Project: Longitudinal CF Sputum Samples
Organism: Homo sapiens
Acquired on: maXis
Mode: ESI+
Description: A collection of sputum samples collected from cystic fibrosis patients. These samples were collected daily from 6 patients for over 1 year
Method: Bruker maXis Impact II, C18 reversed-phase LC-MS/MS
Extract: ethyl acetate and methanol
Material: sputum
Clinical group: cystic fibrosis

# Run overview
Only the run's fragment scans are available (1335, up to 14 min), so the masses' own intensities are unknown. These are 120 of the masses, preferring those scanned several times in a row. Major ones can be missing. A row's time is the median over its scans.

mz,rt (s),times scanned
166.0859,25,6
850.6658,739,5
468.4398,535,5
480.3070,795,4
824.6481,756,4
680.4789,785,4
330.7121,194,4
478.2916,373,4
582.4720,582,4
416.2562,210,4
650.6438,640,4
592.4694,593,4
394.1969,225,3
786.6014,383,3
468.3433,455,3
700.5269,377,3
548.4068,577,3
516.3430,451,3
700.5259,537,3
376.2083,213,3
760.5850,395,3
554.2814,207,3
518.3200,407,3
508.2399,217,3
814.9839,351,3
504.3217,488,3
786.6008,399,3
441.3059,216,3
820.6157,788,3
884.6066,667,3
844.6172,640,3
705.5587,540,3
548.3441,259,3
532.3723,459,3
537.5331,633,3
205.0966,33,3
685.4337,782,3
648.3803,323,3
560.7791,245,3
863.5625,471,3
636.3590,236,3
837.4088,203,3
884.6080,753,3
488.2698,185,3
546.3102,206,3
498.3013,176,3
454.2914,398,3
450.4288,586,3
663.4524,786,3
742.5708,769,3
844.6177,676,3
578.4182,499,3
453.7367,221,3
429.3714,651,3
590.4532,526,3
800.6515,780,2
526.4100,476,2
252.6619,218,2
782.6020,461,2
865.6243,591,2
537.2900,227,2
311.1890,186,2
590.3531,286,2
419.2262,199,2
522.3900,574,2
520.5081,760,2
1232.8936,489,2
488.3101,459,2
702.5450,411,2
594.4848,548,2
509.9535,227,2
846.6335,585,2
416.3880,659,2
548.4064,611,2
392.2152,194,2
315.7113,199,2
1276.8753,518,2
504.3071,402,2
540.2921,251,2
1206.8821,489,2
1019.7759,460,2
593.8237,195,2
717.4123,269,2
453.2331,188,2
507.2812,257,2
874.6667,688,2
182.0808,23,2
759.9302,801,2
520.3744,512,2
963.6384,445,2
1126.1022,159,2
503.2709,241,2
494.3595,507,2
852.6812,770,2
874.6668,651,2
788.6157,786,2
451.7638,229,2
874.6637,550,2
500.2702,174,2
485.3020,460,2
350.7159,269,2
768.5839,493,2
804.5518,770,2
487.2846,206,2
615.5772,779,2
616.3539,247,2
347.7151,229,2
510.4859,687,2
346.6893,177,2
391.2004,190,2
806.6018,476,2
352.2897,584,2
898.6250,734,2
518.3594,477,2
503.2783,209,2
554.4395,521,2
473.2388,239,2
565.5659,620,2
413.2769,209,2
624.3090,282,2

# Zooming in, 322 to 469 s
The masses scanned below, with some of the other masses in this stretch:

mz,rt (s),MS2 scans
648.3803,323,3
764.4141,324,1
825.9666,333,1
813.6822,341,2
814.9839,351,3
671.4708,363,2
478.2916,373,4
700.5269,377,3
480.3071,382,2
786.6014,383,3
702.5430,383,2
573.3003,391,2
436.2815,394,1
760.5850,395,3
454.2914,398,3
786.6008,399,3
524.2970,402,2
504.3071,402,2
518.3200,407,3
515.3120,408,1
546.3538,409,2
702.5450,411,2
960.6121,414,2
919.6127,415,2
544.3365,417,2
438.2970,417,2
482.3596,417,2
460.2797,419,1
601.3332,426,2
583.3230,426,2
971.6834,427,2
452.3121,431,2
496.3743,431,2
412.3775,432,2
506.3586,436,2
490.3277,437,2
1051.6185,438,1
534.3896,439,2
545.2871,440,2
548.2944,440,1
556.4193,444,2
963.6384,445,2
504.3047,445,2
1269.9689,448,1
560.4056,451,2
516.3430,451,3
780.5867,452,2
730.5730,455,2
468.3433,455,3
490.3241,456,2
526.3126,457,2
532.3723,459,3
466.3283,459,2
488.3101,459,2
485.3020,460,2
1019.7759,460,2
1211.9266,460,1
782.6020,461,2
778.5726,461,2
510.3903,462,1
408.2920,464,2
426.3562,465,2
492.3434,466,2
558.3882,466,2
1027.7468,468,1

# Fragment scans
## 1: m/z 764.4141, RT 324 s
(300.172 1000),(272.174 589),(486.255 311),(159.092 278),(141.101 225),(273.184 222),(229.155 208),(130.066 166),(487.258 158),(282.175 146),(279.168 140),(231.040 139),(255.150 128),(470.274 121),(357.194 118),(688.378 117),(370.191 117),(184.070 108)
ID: Ion formula probably C43H54N7O6+. A better scan would help confirm this. Estimated probability 0.80.
Peaks: 688.378 C37H50N7O6+ | 486.255 C35H34O2+• | 470.274 C25H36N5O4+ | 370.191 C24H24N3O+ | 300.172 C19H24O3+• | 282.175 C9H24N5O5+ | 273.184 C18H25O2+ | 272.174 C16H22N3O+ | 229.155 C11H21N2O3+ | 141.101 C7H13N2O+
Possible structures for C43H53N7O6 [M+H]+ (probability): CCC(C)C(NC(=O)C(N)Cc1c[nH]c2ccccc12)C(=O)NC(Cc1c[nH]c2ccccc12)C(=O)NC(CC(C)C)C(=O)NC(Cc1ccccc1)C(=O)O (in silico) 0.06 | CCC(C)C(NC(=O)C(N)Cc1c[nH]c2ccccc12)C(=O)NC(Cc1ccccc1)C(=O)NC(CC(C)C)C(=O)NC(Cc1c[nH]c2ccccc12)C(=O)O (in silico) 0.04 | other 0.90

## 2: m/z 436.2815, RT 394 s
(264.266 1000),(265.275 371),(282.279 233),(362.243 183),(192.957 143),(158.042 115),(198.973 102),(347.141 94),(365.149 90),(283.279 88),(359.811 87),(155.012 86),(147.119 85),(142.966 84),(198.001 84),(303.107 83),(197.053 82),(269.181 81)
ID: Ion formula probably C21H43NO6P+.

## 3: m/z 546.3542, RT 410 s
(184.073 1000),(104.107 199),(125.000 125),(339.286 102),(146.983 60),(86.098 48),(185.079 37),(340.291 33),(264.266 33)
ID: A weak lead: LPC 20:3, C28H52NO7P, [M+H]+. Estimated probability 0.52.
Peaks: 125.000 C2H6O4P+ | 104.107 C5H14NO+

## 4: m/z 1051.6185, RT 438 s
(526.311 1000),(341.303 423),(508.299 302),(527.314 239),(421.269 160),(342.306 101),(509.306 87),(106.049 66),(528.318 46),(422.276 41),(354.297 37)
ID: Ion formula C48H97N2O18P2+; adduct and structure open. Some main peaks are unassigned, so the spectrum may be mixed.

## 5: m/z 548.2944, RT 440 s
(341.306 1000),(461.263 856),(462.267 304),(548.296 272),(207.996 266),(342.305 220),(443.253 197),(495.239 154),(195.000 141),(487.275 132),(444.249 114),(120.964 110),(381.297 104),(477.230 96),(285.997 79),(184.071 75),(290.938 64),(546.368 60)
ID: A weak lead: LPS 18:0, C24H48NO9P, [M+Na]+. Estimated probability 0.58.
Peaks: 548.296 precursor | 461.263 C21H43NaO7P+ | 444.249 C22H39NO6P+ | 443.253 C21H41NaO6P+ | 381.297 C21H42NaO4+

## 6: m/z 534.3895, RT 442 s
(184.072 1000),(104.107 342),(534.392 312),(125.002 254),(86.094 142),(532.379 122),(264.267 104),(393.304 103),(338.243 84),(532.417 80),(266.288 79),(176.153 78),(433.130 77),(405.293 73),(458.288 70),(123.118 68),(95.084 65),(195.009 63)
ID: Ion formula probably C28H57NO6P+. Estimated probability 0.59. Likely class: Glycerophospholipids.
Peaks: 534.392 precursor | 104.107 C5H14NO+

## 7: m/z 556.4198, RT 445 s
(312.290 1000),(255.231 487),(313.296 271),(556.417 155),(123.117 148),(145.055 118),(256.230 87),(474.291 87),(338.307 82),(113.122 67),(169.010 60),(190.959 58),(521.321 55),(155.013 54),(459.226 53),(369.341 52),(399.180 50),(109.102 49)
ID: Ion C31H58NO7+, likely [M+H]+ of C31H57NO7; structure open. A better scan would help confirm this. Estimated probability 0.74.
Peaks: 556.417 precursor | 312.290 C19H38NO2+ | 255.231 C16H31O2+ | 123.117 C9H15+
Possible structures for C31H57NO7 [M+H]+ (probability): CCCCCCCCCCCCCC(=O)OCCN1C(C)(C)CC(OC(=O)CCC(=O)OCCO)CC1(C)C (in silico) 0.13 | other 0.87

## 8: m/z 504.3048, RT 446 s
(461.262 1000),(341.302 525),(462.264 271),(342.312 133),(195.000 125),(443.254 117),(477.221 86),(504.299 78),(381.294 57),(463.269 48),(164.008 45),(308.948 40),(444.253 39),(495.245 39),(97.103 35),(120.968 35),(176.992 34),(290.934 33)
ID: Likely the lipid LPE 18:0 (C23H48NO7P, [M+Na]+). A better scan would help confirm this. Estimated probability 0.76.
Peaks: 504.299 precursor | 461.262 C21H43NaO7P+ | 164.008 C2H8NNaO4P+

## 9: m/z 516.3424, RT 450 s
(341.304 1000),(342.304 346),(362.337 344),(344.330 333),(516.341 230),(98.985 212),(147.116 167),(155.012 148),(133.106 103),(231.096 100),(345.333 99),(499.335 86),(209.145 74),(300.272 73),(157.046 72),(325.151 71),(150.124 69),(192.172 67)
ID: By mass alone: 147.116 C11H15+. Formula: undetermined. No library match.

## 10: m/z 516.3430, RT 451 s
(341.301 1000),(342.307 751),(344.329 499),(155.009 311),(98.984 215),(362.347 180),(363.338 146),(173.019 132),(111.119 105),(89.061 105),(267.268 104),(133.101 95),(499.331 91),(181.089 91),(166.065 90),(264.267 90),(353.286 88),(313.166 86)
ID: By mass alone: 166.065 C12H8N+, 133.101 C10H13+. Formula: undetermined. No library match.

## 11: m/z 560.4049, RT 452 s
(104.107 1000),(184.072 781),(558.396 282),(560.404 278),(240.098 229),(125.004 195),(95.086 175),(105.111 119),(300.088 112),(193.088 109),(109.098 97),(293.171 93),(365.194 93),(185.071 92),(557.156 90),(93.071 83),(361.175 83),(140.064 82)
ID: Likely the lipid LPC O-22:3 (C30H58NO6P, [M+H]+). Estimated probability 0.82.
Peaks: 560.404 precursor | 361.175 C17H30O6P+ | 240.098 C8H19NO5P+ | 193.088 C14H11N+• | 104.107 C5H14NO+ | 95.086 C7H11+ | 93.071 C7H9+

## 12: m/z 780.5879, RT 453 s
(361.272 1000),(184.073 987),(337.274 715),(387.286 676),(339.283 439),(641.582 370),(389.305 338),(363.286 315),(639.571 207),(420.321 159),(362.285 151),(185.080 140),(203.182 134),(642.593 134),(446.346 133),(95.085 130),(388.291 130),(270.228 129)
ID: Ion formula probably C45H83NO7P+. Estimated probability 0.83. Likely class: Glycerophospholipids.
Peaks: 639.571 C43H75O3+ | 420.321 C26H44O4+• | 389.305 C25H41O3+ | 361.272 C23H37O3+ | 185.080 C9H13O4+ | 95.085 C7H11+

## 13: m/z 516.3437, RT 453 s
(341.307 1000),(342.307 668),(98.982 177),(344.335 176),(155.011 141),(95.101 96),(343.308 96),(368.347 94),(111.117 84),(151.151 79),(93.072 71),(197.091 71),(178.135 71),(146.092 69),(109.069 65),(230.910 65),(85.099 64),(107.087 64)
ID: Ion formula probably C27H51NO6P+. Another ion of the same compound would help confirm this.

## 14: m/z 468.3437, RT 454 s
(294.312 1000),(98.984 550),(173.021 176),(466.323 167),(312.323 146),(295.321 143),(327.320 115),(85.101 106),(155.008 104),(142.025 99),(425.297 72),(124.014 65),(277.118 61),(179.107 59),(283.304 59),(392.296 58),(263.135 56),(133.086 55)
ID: Ion formula probably C23H51NO6P+. A better scan would help confirm this.

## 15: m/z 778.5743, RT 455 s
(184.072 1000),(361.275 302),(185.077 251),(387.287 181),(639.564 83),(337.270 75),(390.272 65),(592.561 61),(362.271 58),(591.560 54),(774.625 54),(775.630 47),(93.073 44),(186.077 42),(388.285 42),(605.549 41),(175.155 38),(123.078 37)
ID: Ion formula C45H81NO7P+; adduct and structure open. Estimated probability 0.96.
Peaks: 605.549 C39H73O4+ | 388.285 C24H38NO3+ | 361.275 C26H35N+•

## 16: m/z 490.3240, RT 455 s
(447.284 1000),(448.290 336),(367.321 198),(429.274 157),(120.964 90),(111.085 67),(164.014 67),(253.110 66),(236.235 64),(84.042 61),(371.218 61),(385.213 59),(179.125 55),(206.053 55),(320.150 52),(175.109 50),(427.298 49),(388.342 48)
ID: Likely the lipid LPE O-18:0 (C23H50NO6P, [M+Na]+). A better scan would help confirm this. Estimated probability 0.70.
Peaks: 447.284 C21H45NaO6P+ | 236.235 C14H31NNa+ | 84.042 C2H7NNaO+

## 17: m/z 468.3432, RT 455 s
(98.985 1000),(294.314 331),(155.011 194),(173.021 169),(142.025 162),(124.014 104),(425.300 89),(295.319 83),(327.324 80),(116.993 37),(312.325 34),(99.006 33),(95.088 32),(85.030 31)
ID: Comes out with scan 16, and together they fit one molecule, C23H50NO6P, as [M+Na]+ there and [M+H]+ here. Likely the lipid LPE O-18:0 (C23H50NO6P, [M+H]+). Estimated probability 0.88.
Peaks: 327.324 C21H43O2+ | 294.314 C20H40N+ | 173.021 C3H10O6P+ | 155.011 C3H8O5P+ | 98.985 H4O4P+

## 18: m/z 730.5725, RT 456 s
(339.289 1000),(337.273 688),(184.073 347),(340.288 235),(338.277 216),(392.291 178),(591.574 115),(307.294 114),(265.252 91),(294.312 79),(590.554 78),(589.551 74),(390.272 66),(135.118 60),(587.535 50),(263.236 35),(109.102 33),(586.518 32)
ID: Ion formula C41H81NO7P+; adduct and structure open. Estimated probability 1.00. Likely class: Glycerophospholipids.
Peaks: 392.291 C20H43NO4P+ | 339.289 C21H39O3+ | 337.273 C21H37O3+ | 265.252 C18H33O+

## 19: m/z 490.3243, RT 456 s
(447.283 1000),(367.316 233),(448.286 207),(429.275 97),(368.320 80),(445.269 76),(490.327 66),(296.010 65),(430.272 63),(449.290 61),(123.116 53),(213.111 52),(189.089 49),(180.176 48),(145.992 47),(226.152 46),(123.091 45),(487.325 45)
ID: Likely the lipid LPE O-18:0 (C23H50NO6P, [M+Na]+). A better scan would help confirm this. Estimated probability 0.71.
Peaks: 490.327 precursor | 447.283 C21H45NaO6P+ | 445.269 C21H43NaO6P+ | 123.116 C9H15+

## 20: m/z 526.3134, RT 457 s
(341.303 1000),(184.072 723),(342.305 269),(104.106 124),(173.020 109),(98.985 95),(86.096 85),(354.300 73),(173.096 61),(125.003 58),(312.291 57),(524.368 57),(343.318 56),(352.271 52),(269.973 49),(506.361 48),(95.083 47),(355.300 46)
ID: A weak lead: LPS 18:0, C24H48NO9P, [M+H]+. Estimated probability 0.55.
Peaks: 354.300 C21H40NO3+ | 341.303 C21H41O3+ | 173.096 C12H13O+ | 173.020 C3H10O6P+ | 104.106 C5H14NO+ | 86.096 C5H12N+

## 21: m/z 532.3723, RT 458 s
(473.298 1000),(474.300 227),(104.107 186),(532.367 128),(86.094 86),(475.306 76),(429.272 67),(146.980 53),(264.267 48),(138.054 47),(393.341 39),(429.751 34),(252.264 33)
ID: Ion C26H56NNaO6P+, likely [M+Na]+ of C26H56NO6P; structure open. Estimated probability 0.95.
Peaks: 532.367 precursor | 473.298 C23H47NaO6P+ | 429.272 C21H43NaO5P+ | 264.267 C18H34N+ | 138.054 C7H8NO2+ | 104.107 C5H14NO+
Possible structures for C26H56NO6P [M+Na]+ (probability): CCCCCCCCCCCCCCCCCOCC(COP(=O)([O-])OCC[N+](C)(C)C)OC 0.07 | 1-O-Hexadecyl-2-O-ethyl-glycero-3-phosphocholine, CCCCCCCCCCCCCCCCOCC(COP(=O)([O-])OCC[N+](C)(C)C)OCC 0.04 | other 0.89

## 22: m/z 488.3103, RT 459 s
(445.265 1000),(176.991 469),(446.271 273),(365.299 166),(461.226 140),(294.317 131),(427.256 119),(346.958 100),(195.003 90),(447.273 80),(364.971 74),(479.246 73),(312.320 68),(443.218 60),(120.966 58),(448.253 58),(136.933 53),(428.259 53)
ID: Ion formula C23H48NNaO6P+; adduct and structure open. A better scan would help confirm this.

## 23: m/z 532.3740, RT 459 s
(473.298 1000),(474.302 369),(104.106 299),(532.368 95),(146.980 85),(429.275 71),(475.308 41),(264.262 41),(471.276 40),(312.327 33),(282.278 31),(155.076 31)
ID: Likely the lipid LPC O-18:0 (C26H56NO6P, [M+Na]+). Estimated probability 0.77.
Peaks: 532.368 precursor | 473.298 C23H47NaO6P+ | 104.106 C5H14NO+

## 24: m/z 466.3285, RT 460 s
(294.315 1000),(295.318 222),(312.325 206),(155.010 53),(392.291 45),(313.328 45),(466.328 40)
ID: Ion formula C23H49NO6P+; adduct and structure open. Estimated probability 1.00. Likely class: Glycerophospholipids.
Peaks: 466.328 precursor | 392.291 C20H43NO4P+ | 312.325 C20H42NO+ | 294.315 C20H40N+ | 155.010 C3H8O5P+

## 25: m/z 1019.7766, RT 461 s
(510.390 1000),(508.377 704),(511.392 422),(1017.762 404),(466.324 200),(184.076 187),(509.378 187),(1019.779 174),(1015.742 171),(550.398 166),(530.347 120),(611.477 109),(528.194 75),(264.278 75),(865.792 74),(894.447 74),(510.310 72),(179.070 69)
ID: Elutes with scan 23, and the two masses fit one molecule, C26H56NO6P, as [M+Na]+ there and [2M+H]+ here. Without that clue: Ion formula probably C59H108N2O9P+. Estimated probability 0.60.
Peaks: 1019.779 precursor | 510.390 C26H57NO6P+ | 510.310 C31H45NO3P+ | 508.377 C33H50NO3+ | 179.070 C10H11O3+

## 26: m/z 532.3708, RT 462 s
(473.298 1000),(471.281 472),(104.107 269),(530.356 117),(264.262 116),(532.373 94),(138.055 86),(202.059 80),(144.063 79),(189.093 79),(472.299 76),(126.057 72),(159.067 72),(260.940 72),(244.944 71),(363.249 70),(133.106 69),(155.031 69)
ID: A weak lead: LPC O-18:0, C26H56NO6P, [M+Na]+. A better scan would help confirm this. Estimated probability 0.54.
Peaks: 532.373 precursor | 473.298 C23H47NaO6P+ | 202.059 C6H14NNaO3P+ | 144.063 C4H11NNaO3+ | 138.055 C7H8NO2+ | 104.107 C5H14NO+

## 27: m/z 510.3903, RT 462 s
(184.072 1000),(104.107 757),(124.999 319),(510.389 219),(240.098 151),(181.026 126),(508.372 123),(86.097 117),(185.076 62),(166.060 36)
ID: Elutes with scan 23, and together they fit one molecule, C26H56NO6P, as [M+Na]+ there and [M+H]+ here. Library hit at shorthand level: LPC O-18:0 | C26H56NO6P | [M+H]+. (ether lysophosphatidylcholine).
Peaks: 510.389 precursor | 240.098 C8H19NO5P+ | 181.026 C5H10O5P+ | 124.999 C2H6O4P+ | 104.107 C5H14NO+

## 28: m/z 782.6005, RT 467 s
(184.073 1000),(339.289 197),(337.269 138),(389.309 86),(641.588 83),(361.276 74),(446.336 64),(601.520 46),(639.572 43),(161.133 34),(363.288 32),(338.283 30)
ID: Ion formula probably C45H85NO7P+. Estimated probability 0.70.
Peaks: 339.289 C21H39O3+

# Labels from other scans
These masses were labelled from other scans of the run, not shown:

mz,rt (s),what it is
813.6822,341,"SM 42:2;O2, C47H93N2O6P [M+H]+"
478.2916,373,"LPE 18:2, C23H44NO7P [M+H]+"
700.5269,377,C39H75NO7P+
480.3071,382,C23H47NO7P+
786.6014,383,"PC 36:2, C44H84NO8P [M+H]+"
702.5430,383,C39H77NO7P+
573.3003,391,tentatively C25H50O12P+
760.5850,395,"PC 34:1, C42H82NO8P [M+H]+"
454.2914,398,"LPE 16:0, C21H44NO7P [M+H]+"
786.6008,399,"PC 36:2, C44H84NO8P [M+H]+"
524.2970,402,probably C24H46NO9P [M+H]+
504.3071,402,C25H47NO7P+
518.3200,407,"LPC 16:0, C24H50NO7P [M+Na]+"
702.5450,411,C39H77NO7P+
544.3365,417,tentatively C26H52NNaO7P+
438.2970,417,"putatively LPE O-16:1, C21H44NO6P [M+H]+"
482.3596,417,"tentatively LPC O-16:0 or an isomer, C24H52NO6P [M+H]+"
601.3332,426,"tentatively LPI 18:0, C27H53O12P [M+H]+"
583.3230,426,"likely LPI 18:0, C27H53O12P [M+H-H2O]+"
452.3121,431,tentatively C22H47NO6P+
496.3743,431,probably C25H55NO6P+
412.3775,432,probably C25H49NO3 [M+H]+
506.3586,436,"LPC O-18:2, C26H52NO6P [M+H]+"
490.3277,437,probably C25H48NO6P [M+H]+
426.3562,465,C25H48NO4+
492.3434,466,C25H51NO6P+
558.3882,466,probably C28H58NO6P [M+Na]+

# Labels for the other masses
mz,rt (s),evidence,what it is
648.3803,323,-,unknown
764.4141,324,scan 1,tentatively C43H54N7O6+
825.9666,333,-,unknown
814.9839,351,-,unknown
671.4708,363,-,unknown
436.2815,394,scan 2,tentatively C21H43NO6P+
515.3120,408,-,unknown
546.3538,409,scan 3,"tentatively LPC 20:3, C28H52NO7P [M+H]+"
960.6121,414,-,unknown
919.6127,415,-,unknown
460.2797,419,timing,probably [M+Na]+ of the molecule that gives 438.2970 (putatively LPE O-16:1)
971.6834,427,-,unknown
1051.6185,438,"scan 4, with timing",probably [2M+H]+ of the molecule that gives 548.2944 (tentatively LPS 18:0)
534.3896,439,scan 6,tentatively C28H57NO6P+
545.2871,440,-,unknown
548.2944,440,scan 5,"tentatively LPS 18:0, C24H48NO9P [M+Na]+"
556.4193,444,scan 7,probably C31H57NO7 [M+H]+
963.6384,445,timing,probably [2M+H]+ of the molecule that gives 504.3047 (likely LPE 18:0)
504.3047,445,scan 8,"likely LPE 18:0, C23H48NO7P [M+Na]+"
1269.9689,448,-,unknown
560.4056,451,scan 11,"likely LPC O-22:3, C30H58NO6P [M+H]+"
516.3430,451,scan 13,tentatively C27H51NO6P+
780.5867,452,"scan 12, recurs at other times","tentatively C45H83NO7P+ (perhaps background, or a peak's tail)"
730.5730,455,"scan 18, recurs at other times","C41H81NO7P+ (perhaps background, or a peak's tail)"
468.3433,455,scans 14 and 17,"likely LPE O-18:0, C23H50NO6P [M+H]+"
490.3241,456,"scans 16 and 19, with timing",probably [M+Na]+ of the molecule that gives 468.3433 (likely LPE O-18:0)
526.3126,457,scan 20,"tentatively LPS 18:0, C24H48NO9P [M+H]+"
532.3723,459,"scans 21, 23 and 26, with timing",probably [M+Na]+ of the molecule that gives 510.3903 (putatively LPC O-18:0)
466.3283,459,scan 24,C23H49NO6P+
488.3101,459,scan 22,probably C23H48NNaO6P+
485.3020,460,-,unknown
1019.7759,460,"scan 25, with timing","tentatively C59H108N2O9P+, though it may just be [2M+H]+ of the molecule that gives 510.3903 (putatively LPC O-18:0)"
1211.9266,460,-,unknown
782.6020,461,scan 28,tentatively C45H85NO7P+
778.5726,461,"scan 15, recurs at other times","C45H81NO7P+ (perhaps background, or a peak's tail)"
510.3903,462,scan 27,"putatively LPC O-18:0, C26H56NO6P [M+H]+"
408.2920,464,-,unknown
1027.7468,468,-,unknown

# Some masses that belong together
- At 417 s, 2 masses probably come from one molecule, putatively LPE O-16:1 (C21H44NO6P): 438.2970 [M+H]+ and 460.2797 [M+Na]+.
- At 440 s, 2 masses probably come from one molecule, tentatively LPS 18:0 (C24H48NO9P): 548.2944 [M+Na]+ and 1051.6185 [2M+H]+.
- At 445 s, 2 masses probably come from one molecule, likely LPE 18:0 (C23H48NO7P): 504.3047 [M+Na]+ and 963.6384 [2M+H]+.
- At 455 s, 2 masses probably come from one molecule, likely LPE O-18:0 (C23H50NO6P): 468.3433 [M+H]+ and 490.3241 [M+Na]+.
- At 462 s, 2 masses probably come from one molecule, putatively LPC O-18:0 (C26H56NO6P): 510.3903 [M+H]+ and 532.3723 [M+Na]+.